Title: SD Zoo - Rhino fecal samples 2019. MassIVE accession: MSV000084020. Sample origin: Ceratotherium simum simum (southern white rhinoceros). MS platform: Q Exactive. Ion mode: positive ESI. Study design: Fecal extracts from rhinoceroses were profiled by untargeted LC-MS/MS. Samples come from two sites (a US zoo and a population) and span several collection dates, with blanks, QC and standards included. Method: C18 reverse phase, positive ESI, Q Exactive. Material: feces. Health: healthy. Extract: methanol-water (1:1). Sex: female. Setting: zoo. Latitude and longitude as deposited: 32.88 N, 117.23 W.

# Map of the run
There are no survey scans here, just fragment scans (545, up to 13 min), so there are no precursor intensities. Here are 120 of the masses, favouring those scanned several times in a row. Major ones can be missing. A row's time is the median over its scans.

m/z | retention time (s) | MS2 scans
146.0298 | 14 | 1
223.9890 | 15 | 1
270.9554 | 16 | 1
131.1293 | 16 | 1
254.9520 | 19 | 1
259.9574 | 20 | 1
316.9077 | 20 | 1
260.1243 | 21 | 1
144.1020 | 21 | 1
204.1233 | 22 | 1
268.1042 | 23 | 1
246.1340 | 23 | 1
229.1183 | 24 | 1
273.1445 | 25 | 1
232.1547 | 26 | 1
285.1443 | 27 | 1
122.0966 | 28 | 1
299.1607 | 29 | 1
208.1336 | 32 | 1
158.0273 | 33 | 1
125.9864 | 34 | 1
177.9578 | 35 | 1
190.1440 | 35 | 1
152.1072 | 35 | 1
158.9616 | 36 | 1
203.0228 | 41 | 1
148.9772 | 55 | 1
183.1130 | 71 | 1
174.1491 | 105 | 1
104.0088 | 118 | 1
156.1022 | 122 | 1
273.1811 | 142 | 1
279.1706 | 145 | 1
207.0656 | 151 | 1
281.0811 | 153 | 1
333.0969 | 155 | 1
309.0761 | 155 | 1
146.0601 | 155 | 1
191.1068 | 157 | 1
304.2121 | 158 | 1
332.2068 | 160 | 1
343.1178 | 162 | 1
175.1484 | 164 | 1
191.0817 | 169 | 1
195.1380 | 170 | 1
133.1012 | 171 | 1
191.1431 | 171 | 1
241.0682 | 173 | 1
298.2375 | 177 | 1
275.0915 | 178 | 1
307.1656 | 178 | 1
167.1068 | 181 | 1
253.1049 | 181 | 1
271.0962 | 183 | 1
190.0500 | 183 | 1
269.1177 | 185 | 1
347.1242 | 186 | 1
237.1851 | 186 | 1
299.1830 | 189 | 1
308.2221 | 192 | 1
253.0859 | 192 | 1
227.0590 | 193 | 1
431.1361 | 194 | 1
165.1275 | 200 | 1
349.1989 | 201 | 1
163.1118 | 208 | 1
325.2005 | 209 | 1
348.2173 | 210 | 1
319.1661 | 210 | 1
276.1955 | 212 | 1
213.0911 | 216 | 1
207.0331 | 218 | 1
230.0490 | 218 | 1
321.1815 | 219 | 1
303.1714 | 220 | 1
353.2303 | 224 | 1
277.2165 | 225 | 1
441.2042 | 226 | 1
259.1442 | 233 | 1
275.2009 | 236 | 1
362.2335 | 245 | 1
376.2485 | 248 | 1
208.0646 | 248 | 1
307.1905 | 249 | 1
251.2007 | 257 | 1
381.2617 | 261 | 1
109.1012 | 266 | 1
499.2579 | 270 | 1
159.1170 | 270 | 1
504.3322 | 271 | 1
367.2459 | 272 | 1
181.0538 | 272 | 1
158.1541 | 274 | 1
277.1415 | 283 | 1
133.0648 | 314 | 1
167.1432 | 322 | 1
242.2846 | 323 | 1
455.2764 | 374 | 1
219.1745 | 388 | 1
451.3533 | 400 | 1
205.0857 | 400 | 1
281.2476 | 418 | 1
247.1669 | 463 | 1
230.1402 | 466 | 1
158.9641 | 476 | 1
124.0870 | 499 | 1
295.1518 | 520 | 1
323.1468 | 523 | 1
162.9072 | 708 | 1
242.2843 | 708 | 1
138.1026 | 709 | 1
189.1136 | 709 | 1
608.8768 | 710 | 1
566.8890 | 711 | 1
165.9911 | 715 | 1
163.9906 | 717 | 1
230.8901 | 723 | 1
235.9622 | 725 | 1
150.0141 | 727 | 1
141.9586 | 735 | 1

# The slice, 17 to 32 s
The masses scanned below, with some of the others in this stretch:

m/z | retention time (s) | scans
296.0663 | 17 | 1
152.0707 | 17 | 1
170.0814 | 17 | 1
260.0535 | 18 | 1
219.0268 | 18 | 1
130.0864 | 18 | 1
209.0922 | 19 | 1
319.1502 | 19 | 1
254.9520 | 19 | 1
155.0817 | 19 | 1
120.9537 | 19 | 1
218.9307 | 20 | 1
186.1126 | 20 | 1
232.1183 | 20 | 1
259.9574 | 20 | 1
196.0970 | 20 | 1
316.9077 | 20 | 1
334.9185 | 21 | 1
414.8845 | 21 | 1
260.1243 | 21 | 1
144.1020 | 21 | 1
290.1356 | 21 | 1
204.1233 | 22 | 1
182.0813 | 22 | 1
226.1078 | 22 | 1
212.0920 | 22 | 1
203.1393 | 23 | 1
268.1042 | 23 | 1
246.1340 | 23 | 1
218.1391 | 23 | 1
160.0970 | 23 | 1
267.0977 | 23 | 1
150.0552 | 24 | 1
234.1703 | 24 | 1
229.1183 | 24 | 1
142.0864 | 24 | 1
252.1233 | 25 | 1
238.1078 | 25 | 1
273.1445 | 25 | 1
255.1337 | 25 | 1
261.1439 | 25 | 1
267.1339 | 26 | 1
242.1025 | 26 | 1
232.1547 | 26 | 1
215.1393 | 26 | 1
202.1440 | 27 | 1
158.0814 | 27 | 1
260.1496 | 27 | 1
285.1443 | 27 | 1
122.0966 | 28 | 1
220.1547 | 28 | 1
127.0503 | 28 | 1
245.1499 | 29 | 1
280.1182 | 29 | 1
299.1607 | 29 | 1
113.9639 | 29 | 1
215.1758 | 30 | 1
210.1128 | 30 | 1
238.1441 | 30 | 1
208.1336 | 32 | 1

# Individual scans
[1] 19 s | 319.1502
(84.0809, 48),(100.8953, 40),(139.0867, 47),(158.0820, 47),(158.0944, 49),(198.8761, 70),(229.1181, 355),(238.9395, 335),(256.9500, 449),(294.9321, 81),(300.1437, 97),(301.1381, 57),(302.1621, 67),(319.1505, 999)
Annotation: Best ion formula, uncertain: C13H23N2O7+. A better scan would help confirm this.

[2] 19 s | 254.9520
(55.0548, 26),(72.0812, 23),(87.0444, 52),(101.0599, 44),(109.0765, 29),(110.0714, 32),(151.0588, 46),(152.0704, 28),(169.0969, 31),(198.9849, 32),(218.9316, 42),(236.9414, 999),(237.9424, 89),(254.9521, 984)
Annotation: Neutral losses: H2O to 236.9414.

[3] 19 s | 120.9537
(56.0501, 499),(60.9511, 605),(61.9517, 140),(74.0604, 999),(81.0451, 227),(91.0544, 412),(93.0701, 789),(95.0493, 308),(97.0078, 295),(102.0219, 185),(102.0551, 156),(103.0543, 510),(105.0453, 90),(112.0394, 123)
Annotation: Unassigned.

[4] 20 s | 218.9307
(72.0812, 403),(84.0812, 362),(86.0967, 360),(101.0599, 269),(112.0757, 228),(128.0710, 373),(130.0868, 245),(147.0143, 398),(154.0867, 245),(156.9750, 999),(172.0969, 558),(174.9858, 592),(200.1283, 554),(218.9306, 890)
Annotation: No confident match or formula.

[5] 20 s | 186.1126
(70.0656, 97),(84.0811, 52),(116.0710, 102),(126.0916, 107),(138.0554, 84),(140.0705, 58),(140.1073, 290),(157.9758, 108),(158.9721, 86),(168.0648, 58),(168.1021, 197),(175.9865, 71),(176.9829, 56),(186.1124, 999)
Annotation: Likely formula C9H15NO3 ([M+H]+, ion C9H16NO3+). Confidence 0.80.
Peak assignments:
m/z 70.0656 C4H8N+
m/z 84.0811 C5H10N+
m/z 116.0710 C5H10NO2+ (C4H6O lost)
m/z 126.0916 C7H12NO+ (C2H4O2 lost)
m/z 138.0554 C7H8NO2+
m/z 140.0705 C7H10NO2+ (C2H6O lost)
m/z 140.1073 C8H14NO+ (CH2O2 lost)
m/z 168.1021 C9H14NO2+ (H2O lost)
m/z 186.1124 C9H16NO3+ precursor

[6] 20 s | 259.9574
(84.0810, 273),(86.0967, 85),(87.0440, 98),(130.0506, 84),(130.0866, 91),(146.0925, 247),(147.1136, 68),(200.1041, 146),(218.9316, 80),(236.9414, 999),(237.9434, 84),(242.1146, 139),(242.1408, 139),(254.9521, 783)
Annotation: Not annotated.

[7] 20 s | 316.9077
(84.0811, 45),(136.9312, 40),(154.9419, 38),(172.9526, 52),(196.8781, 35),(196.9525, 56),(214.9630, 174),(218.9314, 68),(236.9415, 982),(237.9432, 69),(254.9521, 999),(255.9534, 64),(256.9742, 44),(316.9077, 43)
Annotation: Reads as inorganic or metal-containing ion. Confidence 0.80.

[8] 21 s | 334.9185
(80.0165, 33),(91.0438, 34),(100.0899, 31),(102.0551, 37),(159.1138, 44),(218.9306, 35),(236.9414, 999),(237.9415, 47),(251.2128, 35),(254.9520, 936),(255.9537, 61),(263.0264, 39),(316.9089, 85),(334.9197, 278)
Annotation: Reads as inorganic or metal-containing ion. Confidence 0.80.

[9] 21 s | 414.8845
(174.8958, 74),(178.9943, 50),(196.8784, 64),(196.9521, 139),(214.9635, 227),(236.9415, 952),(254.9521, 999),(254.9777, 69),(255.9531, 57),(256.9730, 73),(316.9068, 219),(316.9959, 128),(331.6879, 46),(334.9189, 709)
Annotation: Reads as inorganic or metal-containing ion. Confidence 0.80.

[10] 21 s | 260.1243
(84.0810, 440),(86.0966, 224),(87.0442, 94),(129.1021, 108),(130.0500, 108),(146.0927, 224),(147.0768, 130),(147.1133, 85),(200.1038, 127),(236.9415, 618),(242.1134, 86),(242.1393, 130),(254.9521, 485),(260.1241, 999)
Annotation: Likely formula C10H17N3O5 ([M+H]+, ion C10H18N3O5+). Confidence 0.85. Likely class: Carboxylic acids and derivatives.
Peak assignments:
m/z 84.0810 C5H10N+
m/z 86.0966 C5H12N+
m/z 87.0442 C4H7O2+
m/z 129.1021 C6H13N2O+
m/z 130.0500 C5H8NO3+
m/z 146.0927 C5H12N3O2+
m/z 147.0768 C5H11N2O3+
m/z 147.1133 C6H15N2O2+
m/z 200.1038 C8H14N3O3+ (C2H4O2 lost)
m/z 242.1134 C10H16N3O4+ (H2O lost)
m/z 260.1241 C10H18N3O5+ precursor

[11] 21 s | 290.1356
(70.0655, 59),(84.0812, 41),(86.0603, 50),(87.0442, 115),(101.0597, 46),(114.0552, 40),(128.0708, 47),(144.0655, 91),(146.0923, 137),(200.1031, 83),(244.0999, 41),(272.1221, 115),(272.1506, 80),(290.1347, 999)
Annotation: Small ions: 146.0923 C5H12N3O2+, 144.0655 C6H10NO3+, 128.0708 C6H10NO2+, 114.0552 C5H8NO2+, 101.0597 C5H9O2+, 87.0442 C4H7O2+, 86.0603 C4H8NO+, 84.0812 C5H10N+, 70.0655 C4H8N+.

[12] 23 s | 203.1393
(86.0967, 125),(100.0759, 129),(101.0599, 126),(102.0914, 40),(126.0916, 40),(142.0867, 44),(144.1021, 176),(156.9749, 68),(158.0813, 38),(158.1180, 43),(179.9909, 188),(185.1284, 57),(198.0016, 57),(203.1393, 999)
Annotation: Elutes with scan 5, and the two masses fit one molecule, C9H15NO3, as [M+H]+ there and [M+NH4]+ here. So this ion is probably C9H19N2O3+.
Peak assignments:
m/z 86.0967 C5H12N+
m/z 100.0759 C5H10NO+
m/z 101.0599 C5H9O2+
m/z 102.0914 C5H12NO+
m/z 126.0916 C7H12NO+ (C2H7NO2 lost)
m/z 142.0867 C7H12NO2+ (C2H7NO lost)
m/z 144.1021 C7H14NO2+ (C2H5NO lost)
m/z 158.0813 C7H12NO3+ (C2H7N lost)
m/z 158.1180 C8H16NO2+ (CH3NO lost)
m/z 185.1284 C9H17N2O2+ (H2O lost)
m/z 203.1393 C9H19N2O3+ precursor

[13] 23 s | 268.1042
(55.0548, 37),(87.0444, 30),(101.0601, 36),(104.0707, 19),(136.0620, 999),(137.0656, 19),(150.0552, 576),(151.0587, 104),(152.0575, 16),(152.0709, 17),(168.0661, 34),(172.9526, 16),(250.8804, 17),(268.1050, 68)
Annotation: Likely Adenosine, Nc1ncnc2c1ncn2C1OC(CO)C(O)C1O (C10H13N5O4, [M+H]+). Confidence 0.76. Likely class: Purine nucleosides.
Peak assignments:
m/z 136.0620 C5H6N5+ protonated adenine
m/z 150.0552 C8H8NO2+
m/z 268.1050 C10H14N5O4+ precursor
Chance of each structure for C10H13N5O4 [M+H]+:
Adenosine, Nc1ncnc2c1ncn2C1OC(CO)C(O)C1O: 76%
not listed: 24%

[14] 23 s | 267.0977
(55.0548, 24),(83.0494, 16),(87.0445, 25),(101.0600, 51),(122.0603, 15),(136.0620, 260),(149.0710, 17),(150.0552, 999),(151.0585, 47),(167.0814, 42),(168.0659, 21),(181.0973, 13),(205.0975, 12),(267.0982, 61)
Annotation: Tentative formulas, best first: C12H15N2O5+ 0.79. The first would be C12H14N2O5 as [M+H]+. Assuming C12H15N2O5+: fragments: 167.0814 C8H11N2O2+, 150.0552 C8H8NO2+, 101.0600 C5H9O2+.

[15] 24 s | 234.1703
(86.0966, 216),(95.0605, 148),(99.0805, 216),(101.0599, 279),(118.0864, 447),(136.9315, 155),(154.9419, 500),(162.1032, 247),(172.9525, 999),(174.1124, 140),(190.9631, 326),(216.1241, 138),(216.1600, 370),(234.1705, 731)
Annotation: Likely formula C11H23NO4 ([M+H]+, ion C11H24NO4+).

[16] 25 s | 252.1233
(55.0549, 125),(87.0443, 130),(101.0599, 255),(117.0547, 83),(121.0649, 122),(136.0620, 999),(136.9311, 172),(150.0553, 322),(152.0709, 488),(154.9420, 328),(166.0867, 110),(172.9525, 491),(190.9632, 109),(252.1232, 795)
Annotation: Best ion formula, uncertain: C13H18NO4+. A better scan would help confirm this.

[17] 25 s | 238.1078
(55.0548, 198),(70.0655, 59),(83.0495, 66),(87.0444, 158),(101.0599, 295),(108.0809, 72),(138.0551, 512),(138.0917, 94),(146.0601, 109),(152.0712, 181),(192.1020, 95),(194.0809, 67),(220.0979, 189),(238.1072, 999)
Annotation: Likely formula C12H15NO4 ([M+H]+, ion C12H16NO4+). Confidence 0.82.
Peak assignments:
m/z 55.0548 C4H7+
m/z 70.0655 C4H8N+
m/z 83.0495 C5H7O+
m/z 87.0444 C4H7O2+
m/z 101.0599 C5H9O2+
m/z 108.0809 C7H10N+
m/z 138.0551 C7H8NO2+
m/z 138.0917 C8H12NO+
m/z 146.0601 C9H8NO+ (C3H8O3 lost)
m/z 152.0712 C8H10NO2+ (C4H6O2 lost)
m/z 192.1020 C11H14NO2+ (CH2O2 lost)
m/z 194.0809 C10H12NO3+ (C2H4O lost)
m/z 220.0979 C12H14NO3+ (H2O lost)
m/z 238.1072 C12H16NO4+ precursor

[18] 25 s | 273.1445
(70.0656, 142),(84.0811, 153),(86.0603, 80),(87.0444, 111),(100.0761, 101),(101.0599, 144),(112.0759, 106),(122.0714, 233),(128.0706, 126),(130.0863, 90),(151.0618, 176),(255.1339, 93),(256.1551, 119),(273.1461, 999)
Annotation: Composition C12H21N2O5+; not identified further. Confidence 0.97. Likely class: Carboxylic acids and derivatives. A better scan would help confirm this.
Peak assignments:
m/z 70.0656 C4H8N+
m/z 84.0811 C5H10N+
m/z 86.0603 C4H8NO+
m/z 87.0444 C4H7O2+
m/z 100.0761 C5H10NO+
m/z 101.0599 C5H9O2+
m/z 112.0759 C6H10NO+
m/z 128.0706 C6H10NO2+
m/z 130.0863 C6H12NO2+
m/z 255.1339 C12H19N2O4+ (H2O lost)
m/z 273.1461 C12H21N2O5+ precursor

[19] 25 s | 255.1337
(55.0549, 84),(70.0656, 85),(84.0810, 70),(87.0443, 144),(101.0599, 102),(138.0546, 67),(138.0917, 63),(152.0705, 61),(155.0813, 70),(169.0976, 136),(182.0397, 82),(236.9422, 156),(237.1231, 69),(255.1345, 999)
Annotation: Appears at about the same time as scan 17, and together they fit one molecule, C12H15NO4, as [M+H]+ there and [M+NH4]+ here. That would make the ion C12H19N2O4+.
Peak assignments:
m/z 55.0549 C4H7+
m/z 70.0656 C4H8N+
m/z 84.0810 C5H10N+
m/z 87.0443 C4H7O2+
m/z 101.0599 C5H9O2+
m/z 138.0546 C7H8NO2+
m/z 138.0917 C8H12NO+
m/z 152.0705 C8H10NO2+
m/z 155.0813 C7H11N2O2+
m/z 169.0976 C8H13N2O2+ (C4H6O2 lost)
m/z 237.1231 C12H17N2O3+ (H2O lost)
m/z 255.1345 C12H19N2O4+ precursor

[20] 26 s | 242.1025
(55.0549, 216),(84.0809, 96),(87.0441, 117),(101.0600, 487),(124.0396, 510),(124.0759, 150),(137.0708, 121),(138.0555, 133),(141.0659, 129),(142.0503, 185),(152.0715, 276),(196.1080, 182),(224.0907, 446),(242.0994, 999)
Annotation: Small ions: 142.0503 C6H8NO3+, 138.0555 C7H8NO2+, 137.0708 C7H9N2O+, 124.0759 C7H10NO+, 124.0396 C6H6NO2+, 101.0600 C5H9O2+, 87.0441 C4H7O2+, 84.0809 C5H10N+.

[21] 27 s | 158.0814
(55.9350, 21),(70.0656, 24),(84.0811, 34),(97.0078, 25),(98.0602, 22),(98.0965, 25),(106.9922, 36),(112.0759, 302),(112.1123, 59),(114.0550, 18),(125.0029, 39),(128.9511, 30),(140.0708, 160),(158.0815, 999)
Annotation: Likely formula C7H11NO3 ([M+H]+, ion C7H12NO3+). Confidence 0.83.
Peak assignments:
m/z 70.0656 C4H8N+ (C3H4O3 lost)
m/z 84.0811 C5H10N+ (C2H2O3 lost)
m/z 98.0602 C5H8NO+ (C2H4O2 lost)
m/z 112.0759 C6H10NO+ (CH2O2 lost)
m/z 114.0550 C5H8NO2+ (C2H4O lost)
m/z 140.0708 C7H10NO2+ (H2O lost)
m/z 158.0815 C7H12NO3+ precursor

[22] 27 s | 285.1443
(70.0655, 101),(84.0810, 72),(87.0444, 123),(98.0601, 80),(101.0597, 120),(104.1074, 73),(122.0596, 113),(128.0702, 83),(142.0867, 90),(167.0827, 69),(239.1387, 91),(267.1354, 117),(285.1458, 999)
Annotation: Best ion formula, uncertain: C13H21N2O5+. A better scan would help confirm this. Confidence 0.76.
Peak assignments:
m/z 70.0655 C4H8N+
m/z 84.0810 C5H10N+
m/z 87.0444 C4H7O2+
m/z 98.0601 C5H8NO+
m/z 101.0597 C5H9O2+
m/z 104.1074 C5H14NO+
m/z 122.0596 C7H8NO+
m/z 128.0702 C6H10NO2+
m/z 142.0867 C7H12NO2+
m/z 167.0827 C8H11N2O2+
m/z 239.1387 C12H19N2O3+ (CH2O2 lost)
m/z 285.1458 C13H21N2O5+ precursor

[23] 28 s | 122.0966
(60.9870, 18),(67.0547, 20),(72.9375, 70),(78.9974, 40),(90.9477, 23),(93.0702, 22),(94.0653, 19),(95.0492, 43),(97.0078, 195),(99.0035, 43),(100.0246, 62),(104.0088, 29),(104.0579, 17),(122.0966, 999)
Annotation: Best ion formula, uncertain: C8H12N+. A better scan would help confirm this.

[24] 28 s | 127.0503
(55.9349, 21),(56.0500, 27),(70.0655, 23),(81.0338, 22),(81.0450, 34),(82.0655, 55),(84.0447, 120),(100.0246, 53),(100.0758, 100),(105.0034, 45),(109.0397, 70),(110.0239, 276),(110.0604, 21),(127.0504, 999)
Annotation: Likely Thymine, Cc1cnc(O)nc1O (C5H6N2O2, [M+H]+). Confidence 0.85. Likely class: Diazines.
Peak assignments:
m/z 56.0500 C3H6N+ (C2HNO2 lost)
m/z 81.0450 C4H5N2+ (CH2O2 lost)
m/z 84.0447 C4H6NO+ (HNCO lost)
m/z 109.0397 C5H5N2O+ (H2O lost)
m/z 110.0239 C5H4NO2+ (NH3 lost)
m/z 127.0504 C5H7N2O2+ precursor
Chance of each structure for C5H6N2O2 [M+H]+:
Thymine, Cc1cnc(O)nc1O: 85%
not listed: 15%

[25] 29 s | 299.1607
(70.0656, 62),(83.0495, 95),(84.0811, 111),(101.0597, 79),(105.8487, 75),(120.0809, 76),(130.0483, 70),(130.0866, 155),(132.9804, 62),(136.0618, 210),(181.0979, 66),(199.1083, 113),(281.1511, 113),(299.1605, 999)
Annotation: Best ion formula, uncertain: C14H23N2O5+. A better scan would help confirm this. Confidence 0.79.
Peak assignments:
m/z 70.0656 C4H8N+
m/z 83.0495 C5H7O+
m/z 84.0811 C5H10N+
m/z 101.0597 C5H9O2+
m/z 120.0809 C8H10N+
m/z 130.0866 C6H12NO2+
m/z 181.0979 C9H13N2O2+
m/z 199.1083 C9H15N2O3+
m/z 299.1605 C14H23N2O5+ precursor

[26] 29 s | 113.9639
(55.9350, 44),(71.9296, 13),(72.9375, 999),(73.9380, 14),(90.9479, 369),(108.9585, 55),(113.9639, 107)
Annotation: Reads as inorganic or metal-containing ion. Confidence 0.80.

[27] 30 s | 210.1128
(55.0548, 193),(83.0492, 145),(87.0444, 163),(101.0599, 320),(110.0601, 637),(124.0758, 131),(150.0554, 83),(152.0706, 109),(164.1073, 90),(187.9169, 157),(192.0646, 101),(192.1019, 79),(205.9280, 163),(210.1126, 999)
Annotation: Likely formula C11H15NO3 ([M+H]+, ion C11H16NO3+). Confidence 0.73.
Peak assignments:
m/z 55.0548 C4H7+
m/z 83.0492 C5H7O+
m/z 87.0444 C4H7O2+
m/z 101.0599 C5H9O2+
m/z 110.0601 C6H8NO+
m/z 124.0758 C7H10NO+ (C4H6O2 lost)
m/z 150.0554 C8H8NO2+ (C3H8O lost)
m/z 152.0706 C8H10NO2+ (C3H6O lost)
m/z 164.1073 C10H14NO+ (CH2O2 lost)
m/z 192.1019 C11H14NO2+ (H2O lost)
m/z 210.1126 C11H16NO3+ precursor

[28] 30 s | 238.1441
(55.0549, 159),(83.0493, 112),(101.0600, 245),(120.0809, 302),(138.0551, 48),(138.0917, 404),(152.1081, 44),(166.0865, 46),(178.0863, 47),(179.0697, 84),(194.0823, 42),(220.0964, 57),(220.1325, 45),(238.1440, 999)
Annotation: Likely formula C13H19NO3 ([M+H]+, ion C13H20NO3+). Confidence 0.71.
Peak assignments:
m/z 55.0549 C4H7+
m/z 83.0493 C5H7O+
m/z 101.0600 C5H9O2+
m/z 120.0809 C8H10N+
m/z 138.0551 C7H8NO2+
m/z 138.0917 C8H12NO+
m/z 152.1081 C9H14NO+ (C4H6O2 lost)
m/z 166.0865 C9H12NO2+ (C4H8O lost)
m/z 178.0863 C10H12NO2+ (C3H8O lost)
m/z 179.0697 C10H11O3+ (C3H9N lost)
m/z 194.0823 C10H12NO3+ (C3H8 lost)
m/z 220.1325 C13H18NO2+ (H2O lost)
m/z 238.1440 C13H20NO3+ precursor
Chance of each structure for C13H19NO3 [M+H]+:
7-Angelylretronecine, CC=C(C)C(=O)OC1CCN2CC=C(CO)C12: 38%
CC=C(C)C(=O)OCC1=CCN2CCC(O)C12: 7%
CC=C(C)C(=O)OCC1=CCN2CC(O)CC12: 6%
CC=C(C)C(=O)OC1CC2C(CO)=CCN2C1: 5%
not listed: 44%

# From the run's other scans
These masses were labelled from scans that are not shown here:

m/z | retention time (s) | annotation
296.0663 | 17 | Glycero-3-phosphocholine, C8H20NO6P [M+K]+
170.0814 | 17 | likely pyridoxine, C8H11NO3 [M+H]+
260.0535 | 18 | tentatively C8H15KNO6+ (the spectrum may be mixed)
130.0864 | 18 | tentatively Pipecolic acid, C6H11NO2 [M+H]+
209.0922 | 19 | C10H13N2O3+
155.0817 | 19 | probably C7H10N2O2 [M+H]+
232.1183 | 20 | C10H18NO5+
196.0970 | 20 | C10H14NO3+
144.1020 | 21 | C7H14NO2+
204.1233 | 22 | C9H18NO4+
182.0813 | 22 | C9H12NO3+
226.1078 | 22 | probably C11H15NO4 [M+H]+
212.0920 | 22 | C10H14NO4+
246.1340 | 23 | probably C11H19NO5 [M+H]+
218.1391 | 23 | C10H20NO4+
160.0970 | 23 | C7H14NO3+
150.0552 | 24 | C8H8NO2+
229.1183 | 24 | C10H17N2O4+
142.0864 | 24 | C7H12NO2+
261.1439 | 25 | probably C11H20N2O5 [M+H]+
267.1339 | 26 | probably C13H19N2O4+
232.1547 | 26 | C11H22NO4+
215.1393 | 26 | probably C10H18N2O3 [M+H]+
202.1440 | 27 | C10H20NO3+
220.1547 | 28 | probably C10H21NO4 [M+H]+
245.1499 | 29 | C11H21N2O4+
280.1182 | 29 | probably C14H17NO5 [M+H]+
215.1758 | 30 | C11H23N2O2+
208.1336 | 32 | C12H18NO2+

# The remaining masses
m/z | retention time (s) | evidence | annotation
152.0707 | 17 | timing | probably [M+H-H2O]+ of the molecule that gives 170.0814 (likely pyridoxine)
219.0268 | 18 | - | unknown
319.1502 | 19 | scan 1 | tentatively C13H23N2O7+
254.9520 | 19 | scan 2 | unknown
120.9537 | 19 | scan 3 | unknown
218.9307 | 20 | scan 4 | unknown
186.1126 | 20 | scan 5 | probably C9H15NO3 [M+H]+
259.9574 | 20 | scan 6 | unknown
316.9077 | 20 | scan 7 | probably an inorganic or metal-containing ion
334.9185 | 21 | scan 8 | probably an inorganic or metal-containing ion
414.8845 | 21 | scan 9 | probably an inorganic or metal-containing ion
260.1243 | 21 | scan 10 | probably C10H17N3O5 [M+H]+
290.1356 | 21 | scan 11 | unknown
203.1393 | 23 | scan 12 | C9H19N2O3+
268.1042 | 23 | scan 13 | likely Adenosine, C10H13N5O4 [M+H]+
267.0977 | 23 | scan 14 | unknown
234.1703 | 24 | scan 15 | probably C11H23NO4 [M+H]+
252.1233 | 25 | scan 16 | tentatively C13H18NO4+
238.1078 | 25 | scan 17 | probably C12H15NO4 [M+H]+
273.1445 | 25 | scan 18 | probably C12H21N2O5+
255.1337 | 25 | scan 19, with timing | probably [M+NH4]+ of the molecule that gives 238.1078 (C12H15NO4)
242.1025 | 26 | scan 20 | unknown
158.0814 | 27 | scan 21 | probably C7H11NO3 [M+H]+
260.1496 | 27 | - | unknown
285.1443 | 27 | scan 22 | tentatively C13H21N2O5+
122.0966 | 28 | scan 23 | tentatively C8H12N+
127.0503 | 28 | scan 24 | likely Thymine, C5H6N2O2 [M+H]+
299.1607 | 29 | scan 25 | tentatively C14H23N2O5+
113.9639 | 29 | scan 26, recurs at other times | probably an inorganic or metal-containing ion (perhaps background, or a peak's tail)
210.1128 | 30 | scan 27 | probably C11H15NO3 [M+H]+
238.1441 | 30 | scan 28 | probably C13H19NO3 [M+H]+

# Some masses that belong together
- At 17 s, 2 masses probably come from one molecule, likely pyridoxine (C8H11NO3): 170.0814 [M+H]+ and 152.0707 [M+H-H2O]+.
- At 25 s, 2 masses probably come from one molecule, C12H15NO4: 238.1078 [M+H]+ and 255.1337 [M+NH4]+.